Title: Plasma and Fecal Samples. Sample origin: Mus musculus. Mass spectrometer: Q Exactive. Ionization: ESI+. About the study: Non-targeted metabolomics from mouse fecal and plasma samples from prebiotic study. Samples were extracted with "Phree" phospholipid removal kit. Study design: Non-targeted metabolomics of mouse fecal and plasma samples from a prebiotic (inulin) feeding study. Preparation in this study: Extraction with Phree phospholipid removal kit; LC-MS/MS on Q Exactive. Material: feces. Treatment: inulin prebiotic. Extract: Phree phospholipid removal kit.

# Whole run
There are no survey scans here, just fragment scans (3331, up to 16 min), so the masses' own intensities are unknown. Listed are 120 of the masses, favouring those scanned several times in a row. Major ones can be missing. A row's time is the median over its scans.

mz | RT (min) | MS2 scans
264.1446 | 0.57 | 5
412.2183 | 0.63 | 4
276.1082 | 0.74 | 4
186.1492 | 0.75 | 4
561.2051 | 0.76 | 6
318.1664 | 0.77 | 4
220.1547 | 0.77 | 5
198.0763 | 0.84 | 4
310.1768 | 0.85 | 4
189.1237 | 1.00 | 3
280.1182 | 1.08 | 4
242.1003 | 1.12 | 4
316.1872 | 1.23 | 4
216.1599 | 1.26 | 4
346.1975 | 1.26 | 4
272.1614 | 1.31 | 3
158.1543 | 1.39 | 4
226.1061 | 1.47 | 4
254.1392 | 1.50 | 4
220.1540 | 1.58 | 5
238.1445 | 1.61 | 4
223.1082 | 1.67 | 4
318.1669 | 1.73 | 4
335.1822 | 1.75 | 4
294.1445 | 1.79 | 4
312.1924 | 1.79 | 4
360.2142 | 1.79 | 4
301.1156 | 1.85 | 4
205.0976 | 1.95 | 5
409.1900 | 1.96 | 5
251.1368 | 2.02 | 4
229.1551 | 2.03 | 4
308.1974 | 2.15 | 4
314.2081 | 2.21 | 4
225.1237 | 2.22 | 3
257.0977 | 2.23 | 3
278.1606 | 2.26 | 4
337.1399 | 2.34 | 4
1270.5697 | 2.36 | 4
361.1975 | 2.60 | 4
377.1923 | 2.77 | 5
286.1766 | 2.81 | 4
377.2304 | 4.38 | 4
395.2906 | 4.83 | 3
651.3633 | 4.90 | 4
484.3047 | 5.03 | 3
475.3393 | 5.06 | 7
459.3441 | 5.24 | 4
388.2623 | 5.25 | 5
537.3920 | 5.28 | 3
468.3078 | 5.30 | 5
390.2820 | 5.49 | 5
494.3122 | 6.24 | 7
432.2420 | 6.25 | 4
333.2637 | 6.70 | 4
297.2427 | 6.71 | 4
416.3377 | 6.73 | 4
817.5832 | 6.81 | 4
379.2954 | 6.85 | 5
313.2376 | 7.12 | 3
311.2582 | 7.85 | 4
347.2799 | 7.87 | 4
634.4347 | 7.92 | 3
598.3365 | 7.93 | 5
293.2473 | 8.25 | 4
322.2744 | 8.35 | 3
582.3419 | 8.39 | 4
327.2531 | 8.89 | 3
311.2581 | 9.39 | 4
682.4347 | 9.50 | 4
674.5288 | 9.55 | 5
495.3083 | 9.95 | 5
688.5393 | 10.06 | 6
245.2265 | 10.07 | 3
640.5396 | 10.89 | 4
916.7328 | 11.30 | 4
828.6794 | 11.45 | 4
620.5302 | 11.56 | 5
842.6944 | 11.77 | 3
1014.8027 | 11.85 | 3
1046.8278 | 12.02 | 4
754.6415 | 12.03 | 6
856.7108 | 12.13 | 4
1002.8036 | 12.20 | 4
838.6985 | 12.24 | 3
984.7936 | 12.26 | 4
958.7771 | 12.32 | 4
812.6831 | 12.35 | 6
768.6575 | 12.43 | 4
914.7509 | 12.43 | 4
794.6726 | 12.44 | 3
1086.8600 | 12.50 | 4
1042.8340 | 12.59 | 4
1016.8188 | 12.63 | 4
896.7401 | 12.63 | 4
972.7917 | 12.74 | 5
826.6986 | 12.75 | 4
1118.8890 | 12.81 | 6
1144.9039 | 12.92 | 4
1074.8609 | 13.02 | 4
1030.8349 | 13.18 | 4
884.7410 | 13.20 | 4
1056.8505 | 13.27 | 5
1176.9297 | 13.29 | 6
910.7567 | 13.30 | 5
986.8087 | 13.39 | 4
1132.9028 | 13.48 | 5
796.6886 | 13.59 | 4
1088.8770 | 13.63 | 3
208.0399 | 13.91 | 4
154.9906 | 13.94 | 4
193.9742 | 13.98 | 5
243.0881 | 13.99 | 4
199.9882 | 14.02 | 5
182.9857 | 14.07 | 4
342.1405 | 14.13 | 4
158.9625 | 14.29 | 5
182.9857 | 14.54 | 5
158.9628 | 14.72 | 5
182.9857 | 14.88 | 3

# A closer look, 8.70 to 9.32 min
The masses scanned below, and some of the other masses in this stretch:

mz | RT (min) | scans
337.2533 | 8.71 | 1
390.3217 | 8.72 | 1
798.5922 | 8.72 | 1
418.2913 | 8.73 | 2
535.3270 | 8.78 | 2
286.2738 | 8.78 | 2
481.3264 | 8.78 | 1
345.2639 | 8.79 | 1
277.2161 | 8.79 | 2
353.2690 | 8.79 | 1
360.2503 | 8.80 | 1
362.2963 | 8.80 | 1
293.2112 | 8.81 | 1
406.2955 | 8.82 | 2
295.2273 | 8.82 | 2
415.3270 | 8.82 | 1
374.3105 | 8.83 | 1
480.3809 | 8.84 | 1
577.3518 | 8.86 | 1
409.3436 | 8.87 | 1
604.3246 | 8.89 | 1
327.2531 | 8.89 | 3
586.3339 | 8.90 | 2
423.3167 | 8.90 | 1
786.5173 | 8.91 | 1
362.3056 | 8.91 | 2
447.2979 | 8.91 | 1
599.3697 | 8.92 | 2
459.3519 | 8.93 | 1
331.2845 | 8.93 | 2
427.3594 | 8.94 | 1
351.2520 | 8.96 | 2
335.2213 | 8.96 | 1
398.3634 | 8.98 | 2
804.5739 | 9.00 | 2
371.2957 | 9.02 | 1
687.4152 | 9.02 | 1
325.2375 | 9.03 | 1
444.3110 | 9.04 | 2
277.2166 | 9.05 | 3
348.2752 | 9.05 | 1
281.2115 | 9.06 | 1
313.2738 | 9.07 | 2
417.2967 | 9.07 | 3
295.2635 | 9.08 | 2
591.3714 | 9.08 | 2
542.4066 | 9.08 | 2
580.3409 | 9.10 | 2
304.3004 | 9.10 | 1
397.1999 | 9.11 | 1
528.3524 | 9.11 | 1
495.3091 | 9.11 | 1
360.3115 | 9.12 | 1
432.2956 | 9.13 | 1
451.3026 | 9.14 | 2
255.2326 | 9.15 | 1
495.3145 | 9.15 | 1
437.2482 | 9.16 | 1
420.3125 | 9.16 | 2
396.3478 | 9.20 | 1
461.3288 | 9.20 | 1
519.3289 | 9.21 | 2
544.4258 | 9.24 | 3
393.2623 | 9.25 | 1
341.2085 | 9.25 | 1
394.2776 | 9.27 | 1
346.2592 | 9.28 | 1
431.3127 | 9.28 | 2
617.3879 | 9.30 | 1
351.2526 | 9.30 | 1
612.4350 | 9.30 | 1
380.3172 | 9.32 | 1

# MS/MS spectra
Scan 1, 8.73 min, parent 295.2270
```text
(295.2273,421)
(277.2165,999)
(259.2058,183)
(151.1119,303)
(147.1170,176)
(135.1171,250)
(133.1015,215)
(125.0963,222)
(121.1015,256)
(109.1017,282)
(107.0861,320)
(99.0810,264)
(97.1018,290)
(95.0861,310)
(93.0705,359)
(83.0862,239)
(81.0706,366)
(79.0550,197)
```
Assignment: C18H31O3+; most likely C18H30O3 as [M+H]+. No structure assigned. Estimated probability 0.95.
Peak formulas, by exact mass: 79.0550 C6H7+; 81.0706 C6H9+; 83.0862 C6H11+; 93.0705 C7H9+; 95.0861 C7H11+; 97.1018 C7H13+; 99.0810 C6H11O+; 107.0861 C8H11+; 109.1017 C8H13+; 121.1015 C9H13+; 125.0963 C8H13O+; 133.1015 C10H13+; 135.1171 C10H15+; 147.1170 C11H15+; 151.1119 C10H15O+; 259.2058 C18H27O+ (loss of 2 H2O); 277.2165 C18H29O2+ (loss of H2O); 295.2273 precursor

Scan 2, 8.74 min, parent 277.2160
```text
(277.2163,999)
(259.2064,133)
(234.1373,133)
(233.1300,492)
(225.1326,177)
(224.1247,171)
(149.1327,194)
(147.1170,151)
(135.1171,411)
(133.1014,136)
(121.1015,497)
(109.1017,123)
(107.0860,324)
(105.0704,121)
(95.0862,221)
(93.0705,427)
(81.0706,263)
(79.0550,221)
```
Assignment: The ion is C18H29O2+. Estimated probability 1.00. Likely class: Fatty Acyls.
Peak formulas, by exact mass: 79.0550 C6H7+; 81.0706 C6H9+; 93.0705 C7H9+; 95.0862 C7H11+; 105.0704 C8H9+; 107.0860 C8H11+; 109.1017 C8H13+; 121.1015 C9H13+; 133.1014 C10H13+; 135.1171 C10H15+; 147.1170 C11H15+; 149.1327 C11H17+; 259.2064 C18H27O+ (loss of H2O); 277.2163 precursor

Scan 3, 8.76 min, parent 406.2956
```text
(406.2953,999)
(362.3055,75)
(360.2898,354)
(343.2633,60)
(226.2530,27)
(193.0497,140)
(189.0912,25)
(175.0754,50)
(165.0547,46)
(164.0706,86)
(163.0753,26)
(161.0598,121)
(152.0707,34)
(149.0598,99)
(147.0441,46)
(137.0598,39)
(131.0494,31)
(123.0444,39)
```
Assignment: The ion is C24H40NO4+. Estimated probability 0.99.
Peak formulas, by exact mass: 123.0444 C7H7O2+; 131.0494 C9H7O+; 137.0598 C8H9O2+; 147.0441 C9H7O2+; 149.0598 C9H9O2+; 152.0707 C8H10NO2+; 161.0598 C10H9O2+; 163.0753 C10H11O2+; 164.0706 C9H10NO2+; 165.0547 C9H9O3+; 175.0754 C11H11O2+; 189.0912 C12H13O2+; 193.0497 C10H9O4+; 226.2530 C15H32N+; 343.2633 C23H35O2+ (loss of CH5NO2); 360.2898 C23H38NO2+ (loss of CH2O2); 362.3055 C23H40NO2+ (loss of CO2); 406.2953 precursor

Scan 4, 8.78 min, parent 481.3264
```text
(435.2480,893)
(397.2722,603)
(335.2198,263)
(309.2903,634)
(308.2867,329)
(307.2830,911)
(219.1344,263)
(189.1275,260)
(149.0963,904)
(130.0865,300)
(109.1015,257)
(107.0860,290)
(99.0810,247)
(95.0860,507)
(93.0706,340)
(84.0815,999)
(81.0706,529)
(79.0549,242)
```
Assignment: Fragments with one fitting formula: 109.1015 C8H13+, 107.0860 C8H11+, 99.0810 C6H11O+, 95.0860 C7H11+, 93.0706 C7H9+, 84.0815 C5H10N+, 81.0706 C6H9+, 79.0549 C6H7+. Often a marker: 84.0815 (lysine or pipecolate immonium); isomers are possible.

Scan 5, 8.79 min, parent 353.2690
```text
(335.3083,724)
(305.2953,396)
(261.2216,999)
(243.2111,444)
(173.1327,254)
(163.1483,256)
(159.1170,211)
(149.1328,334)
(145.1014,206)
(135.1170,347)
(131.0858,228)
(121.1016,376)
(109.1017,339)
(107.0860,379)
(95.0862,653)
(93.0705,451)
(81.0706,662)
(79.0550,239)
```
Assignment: Tentatively the lipid MG 18:3 (C21H36O4, [M+H]+). Estimated probability 0.56.
Peak formulas, by exact mass: 79.0550 C6H7+; 81.0706 C6H9+; 93.0705 C7H9+; 95.0862 C7H11+; 107.0860 C8H11+; 109.1017 C8H13+; 121.1016 C9H13+; 131.0858 C10H11+; 135.1170 C10H15+; 145.1014 C11H13+; 149.1328 C11H17+; 159.1170 C12H15+; 163.1483 C12H19+; 173.1327 C13H17+; 243.2111 C18H27+; 261.2216 C18H29O+ (loss of C3H8O3)

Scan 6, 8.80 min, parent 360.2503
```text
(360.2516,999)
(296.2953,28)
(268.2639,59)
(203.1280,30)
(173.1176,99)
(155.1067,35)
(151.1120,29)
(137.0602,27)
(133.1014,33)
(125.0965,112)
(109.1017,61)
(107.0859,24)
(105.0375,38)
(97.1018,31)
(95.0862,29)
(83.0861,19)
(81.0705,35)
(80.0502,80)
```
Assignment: Tentatively the lipid NAE 18:3;O (C20H35NO3, [M+Na]+). This ion alone may not settle the call. Estimated probability 0.52.
Peak formulas, by exact mass: 80.0502 C5H6N+; 81.0705 C6H9+; 83.0861 C6H11+; 95.0862 C7H11+; 97.1018 C7H13+; 107.0859 C8H11+; 109.1017 C8H13+; 125.0965 C8H13O+; 133.1014 C10H13+; 137.0602 C8H9O2+; 151.1120 C10H15O+; 155.1067 C9H15O2+; 173.1176 C9H17O3+; 268.2639 C17H34NO+ (loss of C3HNaO2); 360.2516 precursor

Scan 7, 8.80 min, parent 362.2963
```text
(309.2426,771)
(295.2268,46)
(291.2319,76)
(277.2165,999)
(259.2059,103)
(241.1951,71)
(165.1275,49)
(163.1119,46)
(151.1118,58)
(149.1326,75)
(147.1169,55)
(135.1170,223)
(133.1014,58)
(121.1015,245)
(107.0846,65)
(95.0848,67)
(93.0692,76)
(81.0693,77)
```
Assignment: Fragments with one fitting formula: 149.1326 C11H17+, 147.1169 C11H15+, 135.1170 C10H15+, 133.1014 C10H13+, 121.1015 C9H13+, 81.0693 C6H9+.

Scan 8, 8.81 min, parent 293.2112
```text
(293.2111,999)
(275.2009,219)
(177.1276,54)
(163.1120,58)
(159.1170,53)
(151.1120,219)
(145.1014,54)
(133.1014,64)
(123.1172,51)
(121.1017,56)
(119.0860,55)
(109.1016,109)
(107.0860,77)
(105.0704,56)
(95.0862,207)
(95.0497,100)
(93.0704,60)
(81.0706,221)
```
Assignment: The ion is C18H29O3+. Estimated probability 1.00.
Peak formulas, by exact mass: 81.0706 C6H9+; 93.0704 C7H9+; 95.0497 C6H7O+; 95.0862 C7H11+; 105.0704 C8H9+; 107.0860 C8H11+; 109.1016 C8H13+; 119.0860 C9H11+; 121.1017 C9H13+; 123.1172 C9H15+; 133.1014 C10H13+; 145.1014 C11H13+; 151.1120 C10H15O+; 159.1170 C12H15+; 163.1120 C11H15O+; 177.1276 C12H17O+; 275.2009 C18H27O2+ (loss of H2O); 293.2111 precursor

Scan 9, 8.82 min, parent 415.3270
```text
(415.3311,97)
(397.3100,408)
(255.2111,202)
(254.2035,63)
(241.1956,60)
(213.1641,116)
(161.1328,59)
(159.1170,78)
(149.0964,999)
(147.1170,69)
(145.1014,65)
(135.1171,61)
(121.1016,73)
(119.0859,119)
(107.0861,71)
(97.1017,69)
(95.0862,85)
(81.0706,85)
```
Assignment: Fragments with one fitting formula: 161.1328 C12H17+, 159.1170 C12H15+, 147.1170 C11H15+, 145.1014 C11H13+, 135.1171 C10H15+, 121.1016 C9H13+, 119.0859 C9H11+, 107.0861 C8H11+, 97.1017 C7H13+, 95.0862 C7H11+, 81.0706 C6H9+.

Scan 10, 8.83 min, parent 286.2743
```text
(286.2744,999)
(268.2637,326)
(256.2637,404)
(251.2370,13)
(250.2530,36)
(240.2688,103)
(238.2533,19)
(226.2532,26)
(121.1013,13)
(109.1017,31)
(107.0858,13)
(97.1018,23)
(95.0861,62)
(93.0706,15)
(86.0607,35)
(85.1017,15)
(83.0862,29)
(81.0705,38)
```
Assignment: The ion is C17H36NO2+. Estimated probability 1.00.
Peak formulas, by exact mass: 81.0705 C6H9+; 83.0862 C6H11+; 86.0607 C4H8NO+; 95.0861 C7H11+; 97.1018 C7H13+; 109.1017 C8H13+; 226.2532 C15H32N+ (loss of C2H4O2); 238.2533 C16H32N+ (loss of CH4O2); 240.2688 C16H34N+ (loss of CH2O2); 250.2530 C17H32N+ (loss of 2 H2O); 256.2637 C16H34NO+ (loss of CH2O); 268.2637 C17H34NO+ (loss of H2O); 286.2744 precursor

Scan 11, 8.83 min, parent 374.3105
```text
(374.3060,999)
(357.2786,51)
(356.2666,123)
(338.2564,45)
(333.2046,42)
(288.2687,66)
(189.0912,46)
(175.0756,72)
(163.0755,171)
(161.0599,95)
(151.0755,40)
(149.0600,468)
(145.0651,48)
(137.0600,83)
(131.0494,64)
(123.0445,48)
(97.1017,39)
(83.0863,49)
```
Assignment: Fragments with one fitting formula: 123.0445 C7H7O2+, 97.1017 C7H13+, 83.0863 C6H11+.

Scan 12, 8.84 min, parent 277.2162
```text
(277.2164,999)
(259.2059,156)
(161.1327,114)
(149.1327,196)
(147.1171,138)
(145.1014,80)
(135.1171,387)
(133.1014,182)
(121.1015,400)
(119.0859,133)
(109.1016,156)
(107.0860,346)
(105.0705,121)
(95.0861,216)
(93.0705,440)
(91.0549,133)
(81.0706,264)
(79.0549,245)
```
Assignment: The ion is C18H29O2+. Estimated probability 1.00.
Peak formulas, by exact mass: 79.0549 C6H7+; 81.0706 C6H9+; 91.0549 C7H7+; 93.0705 C7H9+; 95.0861 C7H11+; 105.0705 C8H9+; 107.0860 C8H11+; 109.1016 C8H13+; 119.0859 C9H11+; 121.1015 C9H13+; 133.1014 C10H13+; 135.1171 C10H15+; 145.1014 C11H13+; 147.1171 C11H15+; 149.1327 C11H17+; 161.1327 C12H17+; 259.2059 C18H27O+ (loss of H2O); 277.2164 precursor

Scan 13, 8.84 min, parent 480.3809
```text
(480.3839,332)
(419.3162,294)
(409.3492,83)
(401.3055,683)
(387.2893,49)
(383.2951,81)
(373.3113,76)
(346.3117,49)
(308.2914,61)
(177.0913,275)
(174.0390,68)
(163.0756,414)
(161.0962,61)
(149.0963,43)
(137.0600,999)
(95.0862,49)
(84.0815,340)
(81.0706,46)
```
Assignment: Ranked ion formulas (unconfirmed): C27H50N3O4+, score 0.26. Fragments with one fitting formula: 84.0815 C5H10N+. Often a marker: 84.0815 (lysine or pipecolate immonium); isomers are possible.

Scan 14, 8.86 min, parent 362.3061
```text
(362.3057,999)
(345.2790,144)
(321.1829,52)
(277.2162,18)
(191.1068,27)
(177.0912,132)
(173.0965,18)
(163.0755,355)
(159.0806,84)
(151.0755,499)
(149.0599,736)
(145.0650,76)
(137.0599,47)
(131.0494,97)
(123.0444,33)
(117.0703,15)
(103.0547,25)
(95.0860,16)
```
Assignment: The ion is C23H40NO2+. Estimated probability 0.99.
Peak formulas, by exact mass: 123.0444 C7H7O2+; 131.0494 C9H7O+; 137.0599 C8H9O2+; 145.0650 C10H9O+; 149.0599 C9H9O2+; 151.0755 C9H11O2+; 159.0806 C11H11O+; 163.0755 C10H11O2+; 177.0912 C11H13O2+; 345.2790 C23H37O2+ (loss of NH3); 362.3057 precursor

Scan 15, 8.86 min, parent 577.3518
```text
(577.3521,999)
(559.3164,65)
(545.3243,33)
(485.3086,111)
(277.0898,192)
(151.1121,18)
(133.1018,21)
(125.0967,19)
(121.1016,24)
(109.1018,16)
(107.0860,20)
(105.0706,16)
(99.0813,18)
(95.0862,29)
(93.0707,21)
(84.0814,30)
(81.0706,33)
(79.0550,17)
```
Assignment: Losses from the precursor: CH4O to 545.3243. Fragments with one fitting formula: 133.1018 C10H13+, 125.0967 C8H13O+, 121.1016 C9H13+, 109.1018 C8H13+, 107.0860 C8H11+, 105.0706 C8H9+, 99.0813 C6H11O+, 95.0862 C7H11+, 93.0707 C7H9+, 84.0814 C5H10N+, 81.0706 C6H9+, 79.0550 C6H7+. Often a marker: 84.0814 (lysine or pipecolate immonium); isomers are possible.

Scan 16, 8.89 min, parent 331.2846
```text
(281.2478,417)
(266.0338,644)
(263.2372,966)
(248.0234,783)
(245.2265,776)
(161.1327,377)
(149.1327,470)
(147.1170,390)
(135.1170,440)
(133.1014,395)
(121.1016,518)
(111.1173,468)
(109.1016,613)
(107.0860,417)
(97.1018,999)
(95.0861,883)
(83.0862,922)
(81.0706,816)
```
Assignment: C19H39O4+; most likely C19H38O4 as [M+H]+. No structure assigned. Estimated probability 0.99.
Ranked candidates for C19H38O4 [M+H]+: methyl 10,18-dihydroxyoctadecanoate, COC(=O)CCCCCCCCC(O)CCCCCCCCO: 0.17; methyl 9,18-dihydroxyoctadecanoate, COC(=O)CCCCCCCC(O)CCCCCCCCCO: 0.16; methyl 9,10-dihydroxyoctadecanoate, CCCCCCCCC(O)C(O)CCCCCCCC(=O)OC: 0.06; not listed: 0.61
Peak formulas, by exact mass: 81.0706 C6H9+; 83.0862 C6H11+; 95.0861 C7H11+; 97.1018 C7H13+; 107.0860 C8H11+; 109.1016 C8H13+; 111.1173 C8H15+; 121.1016 C9H13+; 133.1014 C10H13+; 135.1170 C10H15+; 147.1170 C11H15+; 149.1327 C11H17+; 161.1327 C12H17+; 245.2265 C18H29+; 263.2372 C18H31O+; 281.2478 C18H33O2+

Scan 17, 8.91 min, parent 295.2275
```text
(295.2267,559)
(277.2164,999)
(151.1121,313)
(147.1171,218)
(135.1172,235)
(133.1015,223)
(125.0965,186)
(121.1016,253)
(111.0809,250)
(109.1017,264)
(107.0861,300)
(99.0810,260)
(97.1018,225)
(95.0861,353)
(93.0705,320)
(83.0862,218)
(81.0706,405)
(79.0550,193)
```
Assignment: The ion is C18H31O3+. Estimated probability 1.00.
Peak formulas, by exact mass: 79.0550 C6H7+; 81.0706 C6H9+; 83.0862 C6H11+; 93.0705 C7H9+; 95.0861 C7H11+; 97.1018 C7H13+; 99.0810 C6H11O+; 107.0861 C8H11+; 109.1017 C8H13+; 111.0809 C7H11O+; 121.1016 C9H13+; 125.0965 C8H13O+; 133.1015 C10H13+; 135.1172 C10H15+; 147.1171 C11H15+; 151.1121 C10H15O+; 277.2164 C18H29O2+ (loss of H2O); 295.2267 precursor

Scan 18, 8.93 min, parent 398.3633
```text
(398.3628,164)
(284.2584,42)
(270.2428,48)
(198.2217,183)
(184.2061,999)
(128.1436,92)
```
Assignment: Best ion formula, uncertain: C24H48NO3+. Estimated probability 0.84.
Peak formulas, by exact mass: 128.1436 C8H18N+; 184.2061 C12H26N+; 198.2217 C13H28N+; 270.2428 C16H32NO2+; 284.2584 C17H34NO2+; 398.3628 precursor

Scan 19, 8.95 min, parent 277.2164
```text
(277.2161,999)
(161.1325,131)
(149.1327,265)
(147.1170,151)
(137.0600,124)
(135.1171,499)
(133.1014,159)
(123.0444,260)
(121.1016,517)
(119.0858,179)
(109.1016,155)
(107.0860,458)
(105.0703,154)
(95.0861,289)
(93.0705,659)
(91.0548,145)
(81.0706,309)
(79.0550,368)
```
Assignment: The ion is C18H29O2+. May be an in-source fragment. Estimated probability 1.00.
Peak formulas, by exact mass: 79.0550 C6H7+; 81.0706 C6H9+; 91.0548 C7H7+; 93.0705 C7H9+; 95.0861 C7H11+; 105.0703 C8H9+; 107.0860 C8H11+; 109.1016 C8H13+; 119.0858 C9H11+; 121.1016 C9H13+; 123.0444 C7H7O2+; 133.1014 C10H13+; 135.1171 C10H15+; 137.0600 C8H9O2+; 147.1170 C11H15+; 149.1327 C11H17+; 161.1325 C12H17+; 277.2161 precursor

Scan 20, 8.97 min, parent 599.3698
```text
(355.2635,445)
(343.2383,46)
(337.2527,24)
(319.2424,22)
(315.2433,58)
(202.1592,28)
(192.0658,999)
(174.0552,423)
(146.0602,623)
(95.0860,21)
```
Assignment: C34H51N2O7+; most likely C34H47NO7 as [M+NH4]+. No structure assigned. Estimated probability 0.98.
Ranked candidates for C34H47NO7 [M+NH4]+: CC(CCC(=O)O)C1CCC2C3C(O)CC4CC(OC(=O)CC5C(=O)Nc6ccccc65)CCC4(C)C3CC(O)C12C (in silico): 0.15; not listed: 0.85
Peak formulas, by exact mass: 146.0602 C9H8NO+; 174.0552 C10H8NO2+; 192.0658 C10H10NO3+; 315.2433 C20H31N2O+; 343.2383 C21H31N2O2+; 355.2635 C24H35O2+

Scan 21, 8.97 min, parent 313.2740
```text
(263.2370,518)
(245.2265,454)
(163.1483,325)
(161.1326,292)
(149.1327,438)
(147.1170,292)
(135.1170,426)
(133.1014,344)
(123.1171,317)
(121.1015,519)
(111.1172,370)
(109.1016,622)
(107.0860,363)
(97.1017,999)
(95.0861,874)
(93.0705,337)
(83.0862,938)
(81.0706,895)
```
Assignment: The ion is C19H37O3+. Estimated probability 0.99.
Peak formulas, by exact mass: 81.0706 C6H9+; 83.0862 C6H11+; 93.0705 C7H9+; 95.0861 C7H11+; 97.1017 C7H13+; 107.0860 C8H11+; 109.1016 C8H13+; 111.1172 C8H15+; 121.1015 C9H13+; 123.1171 C9H15+; 133.1014 C10H13+; 135.1170 C10H15+; 147.1170 C11H15+; 149.1327 C11H17+; 161.1326 C12H17+; 163.1483 C12H19+; 245.2265 C18H29+; 263.2370 C18H31O+

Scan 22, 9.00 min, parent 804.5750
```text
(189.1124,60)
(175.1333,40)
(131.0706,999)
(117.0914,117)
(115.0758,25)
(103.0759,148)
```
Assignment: Best ion formula, uncertain: C39H82NO15+. Estimated probability 0.66.
Ranked candidates for C39H78O15 [M+NH4]+: CC(O)COC(C)COC(C)COC(C)COC(C)COC(C)COC(C)COC(C)COC(C)COC(C)COC(C)COC(C)COCCC(=O)O: 0.08; CC(O)COC(C)COC(C)COC(C)COC(C)COC(C)COC(C)COC(C)COC(C)COC(C)COC(C)COC(C)COC(C)C(=O)O (in silico): 0.06; not listed: 0.86
Peak formulas, by exact mass: 103.0759 C5H11O2+; 117.0914 C6H13O2+; 131.0706 C6H11O3+; 175.1333 C9H19O3+; 189.1124 C9H17O4+

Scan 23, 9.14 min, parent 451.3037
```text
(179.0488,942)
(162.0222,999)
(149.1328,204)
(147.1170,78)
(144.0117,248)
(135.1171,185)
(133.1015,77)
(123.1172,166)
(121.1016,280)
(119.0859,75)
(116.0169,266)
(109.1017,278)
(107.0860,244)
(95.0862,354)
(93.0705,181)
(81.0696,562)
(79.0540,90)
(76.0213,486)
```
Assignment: Fragments with one fitting formula: 149.1328 C11H17+, 147.1170 C11H15+, 135.1171 C10H15+, 133.1015 C10H13+, 123.1172 C9H15+, 121.1016 C9H13+, 119.0859 C9H11+, 109.1017 C8H13+, 107.0860 C8H11+, 95.0862 C7H11+, 93.0705 C7H9+, 81.0696 C6H9+, 79.0540 C6H7+.

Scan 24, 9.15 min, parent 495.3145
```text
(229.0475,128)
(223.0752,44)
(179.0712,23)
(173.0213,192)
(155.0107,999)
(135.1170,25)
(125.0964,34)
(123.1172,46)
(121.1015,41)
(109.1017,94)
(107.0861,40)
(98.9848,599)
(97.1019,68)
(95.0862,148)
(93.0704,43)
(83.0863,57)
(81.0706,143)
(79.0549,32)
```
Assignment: Fragments with one fitting formula: 109.1017 C8H13+, 97.1019 C7H13+, 95.0862 C7H11+, 83.0863 C6H11+, 81.0706 C6H9+.

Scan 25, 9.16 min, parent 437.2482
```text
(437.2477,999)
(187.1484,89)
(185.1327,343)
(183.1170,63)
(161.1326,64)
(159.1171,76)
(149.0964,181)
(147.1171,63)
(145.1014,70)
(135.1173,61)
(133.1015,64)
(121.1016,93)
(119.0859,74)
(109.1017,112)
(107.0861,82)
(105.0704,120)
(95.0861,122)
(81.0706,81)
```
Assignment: Ranked ion formulas (unconfirmed): C31H33O2+, score 0.72. If C31H33O2+: fragments: 187.1484 C14H19+, 185.1327 C14H17+, 183.1170 C14H15+, 161.1326 C12H17+, 159.1171 C12H15+, 149.0964 C10H13O+, 147.1171 C11H15+, 145.1014 C11H13+, 135.1173 C10H15+, 133.1015 C10H13+, 121.1016 C9H13+, 119.0859 C9H11+, 109.1017 C8H13+, 107.0861 C8H11+, 105.0704 C8H9+, 95.0861 C7H11+, 81.0706 C6H9+.

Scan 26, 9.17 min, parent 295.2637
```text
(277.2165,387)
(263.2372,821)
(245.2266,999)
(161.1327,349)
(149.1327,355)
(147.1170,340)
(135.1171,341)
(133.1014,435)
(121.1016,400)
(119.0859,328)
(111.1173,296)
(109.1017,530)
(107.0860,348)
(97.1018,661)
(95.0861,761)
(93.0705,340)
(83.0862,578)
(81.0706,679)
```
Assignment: Tentatively the lipid FA 18:1;O methyl ester (C19H36O3, [M+H-H2O]+). Estimated probability 0.64.
Peak formulas, by exact mass: 81.0706 C6H9+; 83.0862 C6H11+; 93.0705 C7H9+; 95.0861 C7H11+; 97.1018 C7H13+; 107.0860 C8H11+; 109.1017 C8H13+; 111.1173 C8H15+; 119.0859 C9H11+; 121.1016 C9H13+; 133.1014 C10H13+; 135.1171 C10H15+; 147.1170 C11H15+; 149.1327 C11H17+; 161.1327 C12H17+; 245.2266 C18H29+; 263.2372 C18H31O+ (loss of CH4O)

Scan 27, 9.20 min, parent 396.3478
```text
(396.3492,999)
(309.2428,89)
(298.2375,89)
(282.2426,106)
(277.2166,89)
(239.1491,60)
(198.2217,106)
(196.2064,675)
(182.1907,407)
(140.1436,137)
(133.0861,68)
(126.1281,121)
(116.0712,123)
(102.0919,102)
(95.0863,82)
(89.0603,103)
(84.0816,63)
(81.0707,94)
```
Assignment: Best ion formula, uncertain: C24H46NO3+. Estimated probability 0.53.
Peak formulas, by exact mass: 81.0707 C6H9+; 84.0816 C5H10N+; 95.0863 C7H11+; 102.0919 C5H12NO+; 116.0712 C5H10NO2+; 126.1281 C8H16N+; 140.1436 C9H18N+; 182.1907 C12H24N+; 196.2064 C13H26N+; 198.2217 C13H28N+; 282.2426 C17H32NO2+; 298.2375 C17H32NO3+ (loss of C7H14); 309.2428 C19H33O3+ (loss of C5H13N); 396.3492 precursor

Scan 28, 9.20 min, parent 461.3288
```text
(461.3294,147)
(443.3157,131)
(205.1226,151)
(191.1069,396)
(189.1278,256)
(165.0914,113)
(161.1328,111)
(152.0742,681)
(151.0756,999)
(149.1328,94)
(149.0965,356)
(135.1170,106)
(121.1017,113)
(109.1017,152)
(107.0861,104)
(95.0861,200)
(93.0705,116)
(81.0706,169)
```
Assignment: C28H45O5+; most likely C28H44O5 as [M+H]+. No structure assigned. Estimated probability 0.79.
Peak formulas, by exact mass: 81.0706 C6H9+; 93.0705 C7H9+; 95.0861 C7H11+; 107.0861 C8H11+; 109.1017 C8H13+; 121.1017 C9H13+; 135.1170 C10H15+; 149.0965 C10H13O+; 149.1328 C11H17+; 151.0756 C9H11O2+; 161.1328 C12H17+; 165.0914 C10H13O2+; 189.1278 C13H17O+; 191.1069 C12H15O2+; 205.1226 C13H17O2+; 443.3157 C28H43O4+ (loss of H2O); 461.3294 precursor

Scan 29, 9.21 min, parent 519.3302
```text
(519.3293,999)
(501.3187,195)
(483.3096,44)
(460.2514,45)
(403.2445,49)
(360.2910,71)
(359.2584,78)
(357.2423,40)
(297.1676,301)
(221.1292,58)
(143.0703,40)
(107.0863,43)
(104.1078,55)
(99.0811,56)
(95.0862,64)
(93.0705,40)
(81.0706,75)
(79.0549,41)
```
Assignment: Ranked ion formulas (unconfirmed): C25H47N2O9+, score 0.14. Losses from the precursor: H2O to 501.3187, 2 H2O to 483.3096. Fragments with one fitting formula: 107.0863 C8H11+, 104.1078 C5H14NO+, 99.0811 C6H11O+, 95.0862 C7H11+, 93.0705 C7H9+, 81.0706 C6H9+, 79.0549 C6H7+. Often a marker: 104.1078 (choline); isomers are possible.

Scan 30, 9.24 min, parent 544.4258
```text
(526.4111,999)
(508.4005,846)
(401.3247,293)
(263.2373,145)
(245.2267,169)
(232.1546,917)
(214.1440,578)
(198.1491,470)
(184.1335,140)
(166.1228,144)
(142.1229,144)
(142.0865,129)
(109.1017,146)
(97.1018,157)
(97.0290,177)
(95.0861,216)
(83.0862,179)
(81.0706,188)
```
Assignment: Fragments with one fitting formula: 109.1017 C8H13+, 97.1018 C7H13+, 97.0290 C5H5O2+, 95.0861 C7H11+, 83.0862 C6H11+, 81.0706 C6H9+.

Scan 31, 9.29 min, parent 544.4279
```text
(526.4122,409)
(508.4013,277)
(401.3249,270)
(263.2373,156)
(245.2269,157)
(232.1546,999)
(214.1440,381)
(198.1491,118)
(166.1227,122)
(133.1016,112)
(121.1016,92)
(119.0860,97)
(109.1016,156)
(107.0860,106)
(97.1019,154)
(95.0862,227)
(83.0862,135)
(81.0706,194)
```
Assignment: Fragments with one fitting formula: 133.1016 C10H13+, 121.1016 C9H13+, 119.0860 C9H11+, 109.1016 C8H13+, 107.0860 C8H11+, 97.1019 C7H13+, 95.0862 C7H11+, 83.0862 C6H11+, 81.0706 C6H9+.

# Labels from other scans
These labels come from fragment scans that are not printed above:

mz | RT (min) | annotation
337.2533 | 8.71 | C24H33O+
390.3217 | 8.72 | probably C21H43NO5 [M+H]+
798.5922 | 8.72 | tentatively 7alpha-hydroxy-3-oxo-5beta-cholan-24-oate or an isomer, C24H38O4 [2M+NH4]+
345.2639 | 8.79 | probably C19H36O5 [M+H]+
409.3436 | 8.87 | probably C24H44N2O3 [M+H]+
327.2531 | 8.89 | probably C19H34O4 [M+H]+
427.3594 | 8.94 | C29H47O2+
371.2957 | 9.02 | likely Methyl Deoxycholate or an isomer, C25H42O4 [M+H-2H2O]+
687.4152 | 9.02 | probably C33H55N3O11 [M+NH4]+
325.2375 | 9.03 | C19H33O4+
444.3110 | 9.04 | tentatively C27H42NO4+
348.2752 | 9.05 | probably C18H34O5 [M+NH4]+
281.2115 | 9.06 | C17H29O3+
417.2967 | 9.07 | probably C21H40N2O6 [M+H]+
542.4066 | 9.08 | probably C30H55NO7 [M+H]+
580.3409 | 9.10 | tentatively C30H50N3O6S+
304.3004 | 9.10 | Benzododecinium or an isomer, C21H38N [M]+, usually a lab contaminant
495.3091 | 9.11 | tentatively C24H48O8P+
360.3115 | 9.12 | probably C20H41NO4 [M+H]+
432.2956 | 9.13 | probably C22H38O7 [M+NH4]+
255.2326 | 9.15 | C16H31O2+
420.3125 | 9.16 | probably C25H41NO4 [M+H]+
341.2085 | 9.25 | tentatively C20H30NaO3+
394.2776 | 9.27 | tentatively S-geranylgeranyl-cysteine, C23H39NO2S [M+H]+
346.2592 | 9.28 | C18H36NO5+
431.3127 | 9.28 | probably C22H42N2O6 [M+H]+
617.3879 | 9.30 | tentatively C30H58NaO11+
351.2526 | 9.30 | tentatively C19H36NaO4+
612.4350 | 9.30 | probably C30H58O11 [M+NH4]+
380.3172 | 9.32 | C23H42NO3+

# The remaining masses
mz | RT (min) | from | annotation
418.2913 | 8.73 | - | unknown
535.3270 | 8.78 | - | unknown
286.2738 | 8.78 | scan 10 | C17H36NO2+
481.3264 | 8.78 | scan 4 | unknown
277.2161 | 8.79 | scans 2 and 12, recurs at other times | C18H29O2+ (perhaps background, or a peak's tail)
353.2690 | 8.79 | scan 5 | tentatively MG 18:3, C21H36O4 [M+H]+
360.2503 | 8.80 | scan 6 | tentatively NAE 18:3;O, C20H35NO3 [M+Na]+
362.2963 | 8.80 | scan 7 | unknown
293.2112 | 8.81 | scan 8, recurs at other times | C18H29O3+ (perhaps background, or a peak's tail)
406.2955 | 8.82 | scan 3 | C24H40NO4+
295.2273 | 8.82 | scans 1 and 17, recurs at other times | probably C18H30O3 [M+H]+ (perhaps background, or a peak's tail)
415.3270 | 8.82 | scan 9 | unknown
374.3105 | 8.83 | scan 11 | unknown
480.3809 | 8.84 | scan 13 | unknown
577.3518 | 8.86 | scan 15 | unknown
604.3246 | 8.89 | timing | probably [M+Na]+ of the molecule that gives 599.3697 (C34H47NO7)
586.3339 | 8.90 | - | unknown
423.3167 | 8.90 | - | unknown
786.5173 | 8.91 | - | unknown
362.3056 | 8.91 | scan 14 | C23H40NO2+
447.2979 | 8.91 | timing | probably [M+K]+ of the molecule that gives 409.3436 (C24H44N2O3)
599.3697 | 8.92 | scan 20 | probably C34H47NO7 [M+NH4]+
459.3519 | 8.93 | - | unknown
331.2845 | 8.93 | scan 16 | probably C19H38O4 [M+H]+
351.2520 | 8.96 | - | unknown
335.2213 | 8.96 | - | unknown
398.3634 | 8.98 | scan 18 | tentatively C24H48NO3+
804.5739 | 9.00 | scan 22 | tentatively C39H82NO15+
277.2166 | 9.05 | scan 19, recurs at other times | C18H29O2+ (perhaps background, or a peak's tail)
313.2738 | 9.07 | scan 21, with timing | probably [M+H]+ of the molecule that gives 295.2635 (tentatively FA 18:1;O methyl ester)
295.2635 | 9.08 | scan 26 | tentatively FA 18:1;O methyl ester, C19H36O3 [M+H-H2O]+
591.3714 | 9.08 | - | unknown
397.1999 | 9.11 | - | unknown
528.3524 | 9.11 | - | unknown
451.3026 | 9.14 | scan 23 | unknown
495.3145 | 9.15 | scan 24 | unknown
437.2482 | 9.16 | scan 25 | unknown
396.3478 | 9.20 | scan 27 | tentatively C24H46NO3+
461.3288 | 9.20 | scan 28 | probably C28H44O5 [M+H]+
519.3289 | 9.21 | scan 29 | unknown
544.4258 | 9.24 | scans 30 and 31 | unknown
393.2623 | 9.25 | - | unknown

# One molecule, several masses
- At 8.87 min, 2 masses probably come from one molecule, C24H44N2O3: 409.3436 [M+H]+ and 447.2979 [M+K]+.
- At 8.92 min, 2 masses probably come from one molecule, C34H47NO7: 599.3697 [M+NH4]+ and 604.3246 [M+Na]+.
- At 9.08 min, 2 masses probably come from one molecule, tentatively FA 18:1;O methyl ester (C19H36O3): 295.2635 [M+H-H2O]+ and 313.2738 [M+H]+.